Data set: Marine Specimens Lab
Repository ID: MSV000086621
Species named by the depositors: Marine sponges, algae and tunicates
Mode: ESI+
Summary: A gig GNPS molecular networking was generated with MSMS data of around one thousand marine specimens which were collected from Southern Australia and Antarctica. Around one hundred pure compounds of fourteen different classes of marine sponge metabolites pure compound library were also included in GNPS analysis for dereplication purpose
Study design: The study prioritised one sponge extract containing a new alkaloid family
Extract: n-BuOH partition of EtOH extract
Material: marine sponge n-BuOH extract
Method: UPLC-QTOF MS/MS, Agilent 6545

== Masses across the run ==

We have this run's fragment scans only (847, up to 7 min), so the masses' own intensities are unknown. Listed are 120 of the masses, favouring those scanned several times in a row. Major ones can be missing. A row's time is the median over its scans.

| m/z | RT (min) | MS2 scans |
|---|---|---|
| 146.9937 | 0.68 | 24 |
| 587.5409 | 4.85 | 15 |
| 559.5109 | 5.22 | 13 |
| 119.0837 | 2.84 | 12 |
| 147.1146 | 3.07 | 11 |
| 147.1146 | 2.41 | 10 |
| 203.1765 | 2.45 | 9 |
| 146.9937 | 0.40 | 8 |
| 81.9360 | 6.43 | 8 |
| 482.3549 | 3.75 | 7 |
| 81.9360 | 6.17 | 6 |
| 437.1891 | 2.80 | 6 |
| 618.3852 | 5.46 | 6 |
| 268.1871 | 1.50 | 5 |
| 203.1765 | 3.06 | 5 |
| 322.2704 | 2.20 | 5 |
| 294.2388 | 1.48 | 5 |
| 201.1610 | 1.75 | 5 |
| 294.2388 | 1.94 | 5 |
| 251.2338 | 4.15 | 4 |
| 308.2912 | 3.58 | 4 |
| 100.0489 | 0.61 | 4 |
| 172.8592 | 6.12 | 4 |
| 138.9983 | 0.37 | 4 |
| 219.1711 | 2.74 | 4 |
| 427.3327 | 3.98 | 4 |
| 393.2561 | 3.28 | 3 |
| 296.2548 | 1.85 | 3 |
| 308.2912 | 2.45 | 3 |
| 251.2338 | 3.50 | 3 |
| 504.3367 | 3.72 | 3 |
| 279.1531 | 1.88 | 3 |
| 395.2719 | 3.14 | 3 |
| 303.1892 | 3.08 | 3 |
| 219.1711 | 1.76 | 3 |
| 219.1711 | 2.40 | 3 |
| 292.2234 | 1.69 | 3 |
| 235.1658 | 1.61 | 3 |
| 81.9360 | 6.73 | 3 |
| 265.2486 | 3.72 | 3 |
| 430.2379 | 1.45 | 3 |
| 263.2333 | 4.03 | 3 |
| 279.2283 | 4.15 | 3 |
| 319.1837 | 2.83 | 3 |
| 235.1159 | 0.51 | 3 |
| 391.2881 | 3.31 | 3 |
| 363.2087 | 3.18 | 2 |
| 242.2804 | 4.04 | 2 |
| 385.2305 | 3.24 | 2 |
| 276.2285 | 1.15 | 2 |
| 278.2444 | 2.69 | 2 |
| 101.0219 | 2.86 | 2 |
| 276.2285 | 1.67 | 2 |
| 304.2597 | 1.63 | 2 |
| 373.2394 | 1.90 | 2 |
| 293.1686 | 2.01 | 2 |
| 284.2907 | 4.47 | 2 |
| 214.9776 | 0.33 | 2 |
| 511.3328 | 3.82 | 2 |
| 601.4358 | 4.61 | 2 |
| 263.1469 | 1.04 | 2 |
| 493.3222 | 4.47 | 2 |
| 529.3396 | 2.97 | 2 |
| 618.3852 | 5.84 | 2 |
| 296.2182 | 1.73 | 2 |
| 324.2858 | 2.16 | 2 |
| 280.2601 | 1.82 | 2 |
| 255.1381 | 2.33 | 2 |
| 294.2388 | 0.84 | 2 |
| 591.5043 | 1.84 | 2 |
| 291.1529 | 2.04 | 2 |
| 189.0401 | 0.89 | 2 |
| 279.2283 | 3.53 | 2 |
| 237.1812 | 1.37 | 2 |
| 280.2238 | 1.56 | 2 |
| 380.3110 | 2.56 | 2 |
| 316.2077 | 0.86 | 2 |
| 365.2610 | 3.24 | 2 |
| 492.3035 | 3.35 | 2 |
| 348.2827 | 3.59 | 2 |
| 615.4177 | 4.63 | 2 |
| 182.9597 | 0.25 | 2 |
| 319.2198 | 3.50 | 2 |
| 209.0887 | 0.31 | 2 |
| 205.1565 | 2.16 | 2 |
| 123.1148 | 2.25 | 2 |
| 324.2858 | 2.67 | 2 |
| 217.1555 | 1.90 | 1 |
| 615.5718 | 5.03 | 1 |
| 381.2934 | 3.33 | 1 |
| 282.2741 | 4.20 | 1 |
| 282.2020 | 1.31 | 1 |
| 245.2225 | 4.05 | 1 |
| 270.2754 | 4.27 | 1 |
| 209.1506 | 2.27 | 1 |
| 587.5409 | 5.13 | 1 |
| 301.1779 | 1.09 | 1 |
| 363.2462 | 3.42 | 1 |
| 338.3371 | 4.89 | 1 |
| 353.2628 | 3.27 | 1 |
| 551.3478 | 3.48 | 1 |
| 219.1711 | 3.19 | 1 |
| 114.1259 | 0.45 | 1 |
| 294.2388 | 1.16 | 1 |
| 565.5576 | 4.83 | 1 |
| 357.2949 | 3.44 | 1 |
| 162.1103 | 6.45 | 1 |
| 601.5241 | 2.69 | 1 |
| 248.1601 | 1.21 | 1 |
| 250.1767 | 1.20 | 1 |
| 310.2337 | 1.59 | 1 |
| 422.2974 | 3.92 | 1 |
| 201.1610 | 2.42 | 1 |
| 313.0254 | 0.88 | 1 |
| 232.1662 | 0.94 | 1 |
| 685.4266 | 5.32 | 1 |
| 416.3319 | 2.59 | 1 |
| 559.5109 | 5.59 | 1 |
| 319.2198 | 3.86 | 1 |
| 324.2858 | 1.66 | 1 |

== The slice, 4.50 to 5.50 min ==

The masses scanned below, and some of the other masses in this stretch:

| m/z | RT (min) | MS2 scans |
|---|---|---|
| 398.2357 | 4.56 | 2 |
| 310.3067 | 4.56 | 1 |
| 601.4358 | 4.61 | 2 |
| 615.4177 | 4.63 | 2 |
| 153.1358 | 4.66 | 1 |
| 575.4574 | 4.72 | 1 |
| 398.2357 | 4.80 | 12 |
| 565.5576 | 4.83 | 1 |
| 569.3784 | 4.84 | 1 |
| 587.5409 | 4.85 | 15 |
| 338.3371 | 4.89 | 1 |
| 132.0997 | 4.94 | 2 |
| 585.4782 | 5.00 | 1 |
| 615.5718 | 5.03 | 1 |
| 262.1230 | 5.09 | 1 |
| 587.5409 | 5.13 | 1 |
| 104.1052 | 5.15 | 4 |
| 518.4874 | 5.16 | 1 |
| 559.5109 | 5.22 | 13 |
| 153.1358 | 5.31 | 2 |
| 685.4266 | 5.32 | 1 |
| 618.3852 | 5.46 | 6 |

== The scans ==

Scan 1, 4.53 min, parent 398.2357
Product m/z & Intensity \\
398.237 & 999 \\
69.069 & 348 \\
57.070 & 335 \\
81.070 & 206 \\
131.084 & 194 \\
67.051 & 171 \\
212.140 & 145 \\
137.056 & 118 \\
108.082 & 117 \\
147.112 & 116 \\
Fragments with one fitting formula: 147.112 C6H15N2O2+, 108.082 C7H10N+, 81.070 C6H9+, 69.069 C5H9+, 57.070 C4H9+.

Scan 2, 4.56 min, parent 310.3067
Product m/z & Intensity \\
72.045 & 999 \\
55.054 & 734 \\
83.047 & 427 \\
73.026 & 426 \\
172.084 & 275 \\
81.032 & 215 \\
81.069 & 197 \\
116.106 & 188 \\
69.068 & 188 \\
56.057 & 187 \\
Fragments with one fitting formula: 72.045 C3H6NO+, 55.054 C4H7+.

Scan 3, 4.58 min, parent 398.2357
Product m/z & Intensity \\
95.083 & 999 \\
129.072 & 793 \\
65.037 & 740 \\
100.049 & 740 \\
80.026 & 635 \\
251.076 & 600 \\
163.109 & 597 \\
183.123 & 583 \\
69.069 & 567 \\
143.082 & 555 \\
Fragments with one fitting formula: 69.069 C5H9+.

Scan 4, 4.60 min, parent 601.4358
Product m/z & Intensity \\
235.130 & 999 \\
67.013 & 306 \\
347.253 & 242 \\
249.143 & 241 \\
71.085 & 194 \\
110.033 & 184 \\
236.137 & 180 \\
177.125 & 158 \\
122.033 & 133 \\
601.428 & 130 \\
Fragments with one fitting formula: 71.085 C5H11+.

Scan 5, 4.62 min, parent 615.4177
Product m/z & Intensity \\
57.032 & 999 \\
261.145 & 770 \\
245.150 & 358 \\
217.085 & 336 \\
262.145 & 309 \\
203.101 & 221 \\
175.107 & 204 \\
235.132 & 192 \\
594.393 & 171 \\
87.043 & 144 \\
Fragments with one fitting formula: 87.043 C4H7O2+, 57.032 C3H5O+.

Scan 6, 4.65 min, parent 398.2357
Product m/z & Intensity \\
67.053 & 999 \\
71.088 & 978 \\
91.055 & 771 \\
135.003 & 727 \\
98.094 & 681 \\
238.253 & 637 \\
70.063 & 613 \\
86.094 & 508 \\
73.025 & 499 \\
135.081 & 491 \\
Fragments with one fitting formula: 91.055 C7H7+. Often a marker: 91.055 (benzyl or tropylium); isomers are possible.

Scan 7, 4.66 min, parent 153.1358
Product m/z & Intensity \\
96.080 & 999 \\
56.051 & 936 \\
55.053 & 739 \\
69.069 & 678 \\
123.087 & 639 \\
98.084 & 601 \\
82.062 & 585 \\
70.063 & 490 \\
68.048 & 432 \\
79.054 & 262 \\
Fragments with one fitting formula: 69.069 C5H9+, 55.053 C4H7+.

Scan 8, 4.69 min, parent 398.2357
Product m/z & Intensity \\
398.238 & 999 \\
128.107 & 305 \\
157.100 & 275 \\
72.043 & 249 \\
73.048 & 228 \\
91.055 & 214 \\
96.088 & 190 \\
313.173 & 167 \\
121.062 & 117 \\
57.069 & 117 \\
Fragments with one fitting formula: 72.043 C3H6NO+, 57.069 C4H9+.

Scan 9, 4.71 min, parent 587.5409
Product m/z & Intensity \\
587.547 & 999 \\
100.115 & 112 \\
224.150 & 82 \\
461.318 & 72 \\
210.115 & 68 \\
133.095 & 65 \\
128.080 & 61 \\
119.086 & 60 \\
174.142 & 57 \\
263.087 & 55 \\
Tentative composition C36H72N2NaO2+. Another ion of the same compound would help confirm this.

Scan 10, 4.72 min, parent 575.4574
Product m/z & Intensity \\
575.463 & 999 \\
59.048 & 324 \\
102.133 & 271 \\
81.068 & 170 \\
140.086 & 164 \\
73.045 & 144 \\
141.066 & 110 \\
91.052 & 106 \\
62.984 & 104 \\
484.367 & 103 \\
Fragments with one fitting formula: 59.048 C3H7O+.

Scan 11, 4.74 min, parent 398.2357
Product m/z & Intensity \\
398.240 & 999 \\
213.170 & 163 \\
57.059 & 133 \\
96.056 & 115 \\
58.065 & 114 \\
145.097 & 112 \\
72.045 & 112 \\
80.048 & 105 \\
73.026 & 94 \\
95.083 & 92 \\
Fragments with one fitting formula: 72.045 C3H6NO+, 58.065 C3H8N+.

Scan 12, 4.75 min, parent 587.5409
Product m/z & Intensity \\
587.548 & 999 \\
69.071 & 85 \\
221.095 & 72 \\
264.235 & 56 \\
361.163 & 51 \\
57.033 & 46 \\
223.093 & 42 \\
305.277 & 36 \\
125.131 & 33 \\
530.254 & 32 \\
Tentative composition C36H72N2NaO2+. Another ion of the same compound would help confirm this.

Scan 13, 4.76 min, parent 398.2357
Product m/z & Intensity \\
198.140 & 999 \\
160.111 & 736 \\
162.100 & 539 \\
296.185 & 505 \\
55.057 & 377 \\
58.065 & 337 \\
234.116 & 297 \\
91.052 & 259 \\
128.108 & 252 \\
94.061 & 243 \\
Fragments with one fitting formula: 128.108 C7H14NO+, 58.065 C3H8N+.

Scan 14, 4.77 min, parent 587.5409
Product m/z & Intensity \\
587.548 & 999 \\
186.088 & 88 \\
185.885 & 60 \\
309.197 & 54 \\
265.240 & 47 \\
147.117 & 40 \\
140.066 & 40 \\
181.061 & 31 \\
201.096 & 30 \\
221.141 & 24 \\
Tentative composition C36H72N2NaO2+. Another ion of the same compound would help confirm this.

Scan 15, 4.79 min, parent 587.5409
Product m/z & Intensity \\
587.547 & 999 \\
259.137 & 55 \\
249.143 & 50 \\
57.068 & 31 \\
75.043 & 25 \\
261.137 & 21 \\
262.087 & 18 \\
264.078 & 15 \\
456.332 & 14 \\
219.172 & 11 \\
Tentative composition C36H72N2NaO2+. Another ion of the same compound would help confirm this.

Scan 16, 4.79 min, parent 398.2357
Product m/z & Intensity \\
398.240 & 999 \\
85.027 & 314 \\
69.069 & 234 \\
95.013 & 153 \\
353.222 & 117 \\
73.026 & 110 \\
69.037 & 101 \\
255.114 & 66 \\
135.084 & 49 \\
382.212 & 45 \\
Fragments with one fitting formula: 95.013 C5H3O2+, 69.069 C5H9+.

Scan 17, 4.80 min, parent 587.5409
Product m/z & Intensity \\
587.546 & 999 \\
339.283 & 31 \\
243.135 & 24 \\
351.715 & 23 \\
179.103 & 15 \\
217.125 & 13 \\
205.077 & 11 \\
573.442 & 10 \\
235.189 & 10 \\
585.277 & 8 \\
Tentative composition C36H72N2NaO2+. Another ion of the same compound would help confirm this.

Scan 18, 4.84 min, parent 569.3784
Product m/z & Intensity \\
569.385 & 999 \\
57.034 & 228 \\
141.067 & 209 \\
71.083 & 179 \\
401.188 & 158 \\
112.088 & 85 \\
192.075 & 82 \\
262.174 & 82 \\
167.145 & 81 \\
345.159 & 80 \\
Ion C30H58NaO6S+, likely [M+Na]+ of C30H58O6S; structure open. Another ion of the same compound would help confirm this. Confidence 0.80.
Peak assignments: 569.385 precursor; 57.034 C3H5O+

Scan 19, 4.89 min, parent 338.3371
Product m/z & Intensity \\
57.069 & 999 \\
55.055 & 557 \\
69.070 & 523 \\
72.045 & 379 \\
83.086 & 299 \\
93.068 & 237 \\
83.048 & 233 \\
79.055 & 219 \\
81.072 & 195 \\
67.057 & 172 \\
Ion C22H44NO+, likely [M+H]+ of C22H43NO; structure open. Confidence 0.76.
Peak assignments: 83.086 C6H11+; 83.048 C5H7O+; 79.055 C6H7+; 72.045 C3H6NO+; 69.070 C5H9+; 57.069 C4H9+; 55.055 C4H7+

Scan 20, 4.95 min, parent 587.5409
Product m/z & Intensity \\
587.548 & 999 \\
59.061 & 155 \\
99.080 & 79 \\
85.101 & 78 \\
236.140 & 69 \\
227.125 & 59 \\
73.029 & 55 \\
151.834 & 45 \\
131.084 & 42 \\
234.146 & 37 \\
Fragments with one fitting formula: 85.101 C6H13+, 73.029 C3H5O2+, 59.061 C2H7N2+.

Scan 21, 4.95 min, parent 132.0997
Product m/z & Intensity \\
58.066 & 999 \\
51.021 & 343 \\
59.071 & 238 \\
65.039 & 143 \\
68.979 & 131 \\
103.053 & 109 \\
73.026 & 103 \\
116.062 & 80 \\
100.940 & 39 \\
Ion C6H14NO2+, likely [M+H]+ of C6H13NO2; structure open. Confidence 0.84.
Peak assignments: 65.039 C5H5+; 58.066 C3H8N+ loss of C3H6O2; 51.021 C4H3+

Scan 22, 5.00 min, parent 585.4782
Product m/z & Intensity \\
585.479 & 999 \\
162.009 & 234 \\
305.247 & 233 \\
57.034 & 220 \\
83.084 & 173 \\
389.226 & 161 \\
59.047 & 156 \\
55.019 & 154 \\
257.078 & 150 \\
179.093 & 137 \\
Fragments with one fitting formula: 83.084 C6H11+, 57.034 C3H5O+, 55.019 C3H3O+.

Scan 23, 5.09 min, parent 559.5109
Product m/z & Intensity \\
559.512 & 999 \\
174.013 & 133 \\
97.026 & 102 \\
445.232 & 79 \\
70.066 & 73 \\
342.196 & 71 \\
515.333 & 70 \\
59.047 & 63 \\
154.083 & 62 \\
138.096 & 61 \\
Fragments with one fitting formula: 70.066 C4H8N+. Often a marker: 70.066 (proline immonium); isomers are possible.

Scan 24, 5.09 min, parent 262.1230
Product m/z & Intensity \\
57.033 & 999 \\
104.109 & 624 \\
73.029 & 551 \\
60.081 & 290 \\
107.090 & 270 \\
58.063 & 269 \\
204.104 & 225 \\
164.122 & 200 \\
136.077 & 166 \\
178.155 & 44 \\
Fragments with one fitting formula: 73.029 C3H5O2+, 60.081 C3H10N+, 57.033 C3H5O+.

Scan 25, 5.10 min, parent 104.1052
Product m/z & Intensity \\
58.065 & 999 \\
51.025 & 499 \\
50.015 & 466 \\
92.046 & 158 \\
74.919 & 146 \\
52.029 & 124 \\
Tentative composition C5H14NO+.

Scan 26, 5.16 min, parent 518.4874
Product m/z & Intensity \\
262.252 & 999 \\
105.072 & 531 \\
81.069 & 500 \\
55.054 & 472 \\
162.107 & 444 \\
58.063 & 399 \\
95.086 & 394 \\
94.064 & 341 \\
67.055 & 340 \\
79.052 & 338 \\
Tentative composition C34H64NO2+. This scan alone may not settle the call. Confidence 0.80.
Peak assignments: 262.252 C18H32N+; 95.086 C7H11+; 94.064 C6H8N+; 81.069 C6H9+; 67.055 C5H7+; 55.054 C4H7+

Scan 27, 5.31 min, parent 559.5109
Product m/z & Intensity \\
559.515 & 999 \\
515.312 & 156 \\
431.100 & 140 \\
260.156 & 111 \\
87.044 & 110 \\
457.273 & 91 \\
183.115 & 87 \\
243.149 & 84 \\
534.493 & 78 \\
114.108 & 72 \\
Tentative composition C34H68N2NaO2+. Another ion of the same compound would help confirm this.

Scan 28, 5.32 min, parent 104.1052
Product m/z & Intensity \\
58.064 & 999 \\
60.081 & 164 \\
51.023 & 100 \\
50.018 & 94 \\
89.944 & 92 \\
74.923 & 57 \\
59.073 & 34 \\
Tentative composition C5H14NO+. Confidence 0.82.
Peak assignments: 60.081 C3H10N+ loss of C2H4O; 58.064 C3H8N+ loss of C2H6O

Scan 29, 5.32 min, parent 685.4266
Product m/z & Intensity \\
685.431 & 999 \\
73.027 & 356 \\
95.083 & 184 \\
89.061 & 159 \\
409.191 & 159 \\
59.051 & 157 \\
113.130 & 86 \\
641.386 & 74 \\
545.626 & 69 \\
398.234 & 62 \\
Tentative composition C42H63NaO4P+. Another ion of the same compound would help confirm this.

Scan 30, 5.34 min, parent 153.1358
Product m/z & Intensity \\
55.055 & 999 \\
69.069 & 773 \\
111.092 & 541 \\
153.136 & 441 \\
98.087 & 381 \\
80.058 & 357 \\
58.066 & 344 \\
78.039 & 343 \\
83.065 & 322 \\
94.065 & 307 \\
Fragments with one fitting formula: 58.066 C3H8N+.

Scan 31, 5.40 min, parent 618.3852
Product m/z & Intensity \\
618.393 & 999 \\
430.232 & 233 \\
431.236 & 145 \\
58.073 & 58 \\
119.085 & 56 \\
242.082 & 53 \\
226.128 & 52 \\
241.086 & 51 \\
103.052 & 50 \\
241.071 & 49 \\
Fragments with one fitting formula: 119.085 C9H11+.

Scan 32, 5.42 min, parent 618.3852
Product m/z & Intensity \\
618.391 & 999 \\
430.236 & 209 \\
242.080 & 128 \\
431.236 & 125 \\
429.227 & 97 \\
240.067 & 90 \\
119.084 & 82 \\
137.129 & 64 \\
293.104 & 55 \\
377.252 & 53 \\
Unassigned.

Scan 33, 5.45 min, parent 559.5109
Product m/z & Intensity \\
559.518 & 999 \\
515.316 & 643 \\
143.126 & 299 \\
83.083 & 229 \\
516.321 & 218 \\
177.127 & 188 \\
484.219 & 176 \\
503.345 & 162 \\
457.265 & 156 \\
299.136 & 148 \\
Ion formula C34H68N2NaO2+; adduct and structure open. Another ion of the same compound would help confirm this.

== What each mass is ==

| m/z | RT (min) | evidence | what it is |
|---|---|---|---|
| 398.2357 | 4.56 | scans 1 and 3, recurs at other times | no label (perhaps background, or a peak's tail) |
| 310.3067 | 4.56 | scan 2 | no label |
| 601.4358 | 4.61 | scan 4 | no label |
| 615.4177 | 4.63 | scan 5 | no label |
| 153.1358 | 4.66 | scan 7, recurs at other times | no label (perhaps background, or a peak's tail) |
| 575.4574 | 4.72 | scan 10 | no label |
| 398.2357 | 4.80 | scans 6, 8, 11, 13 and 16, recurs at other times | no label (perhaps background, or a peak's tail) |
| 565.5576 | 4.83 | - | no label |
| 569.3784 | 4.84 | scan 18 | probably C30H58O6S [M+Na]+ |
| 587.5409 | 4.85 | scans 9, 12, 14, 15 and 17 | tentatively C36H72N2NaO2+ |
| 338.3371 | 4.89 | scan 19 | probably C22H43NO [M+H]+ |
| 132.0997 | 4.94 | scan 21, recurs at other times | probably C6H13NO2 [M+H]+ (perhaps background, or a peak's tail) |
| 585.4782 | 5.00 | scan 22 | no label |
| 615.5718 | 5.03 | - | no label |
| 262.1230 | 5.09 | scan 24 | no label |
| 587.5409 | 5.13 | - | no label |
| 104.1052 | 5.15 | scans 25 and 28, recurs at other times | tentatively C5H14NO+ (perhaps background, or a peak's tail) |
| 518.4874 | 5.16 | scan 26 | tentatively C34H64NO2+ |
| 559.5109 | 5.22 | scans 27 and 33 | tentatively C34H68N2NaO2+ |
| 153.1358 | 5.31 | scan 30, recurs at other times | no label (perhaps background, or a peak's tail) |
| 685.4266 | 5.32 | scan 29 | tentatively C42H63NaO4P+ |
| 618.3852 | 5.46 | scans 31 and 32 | no label |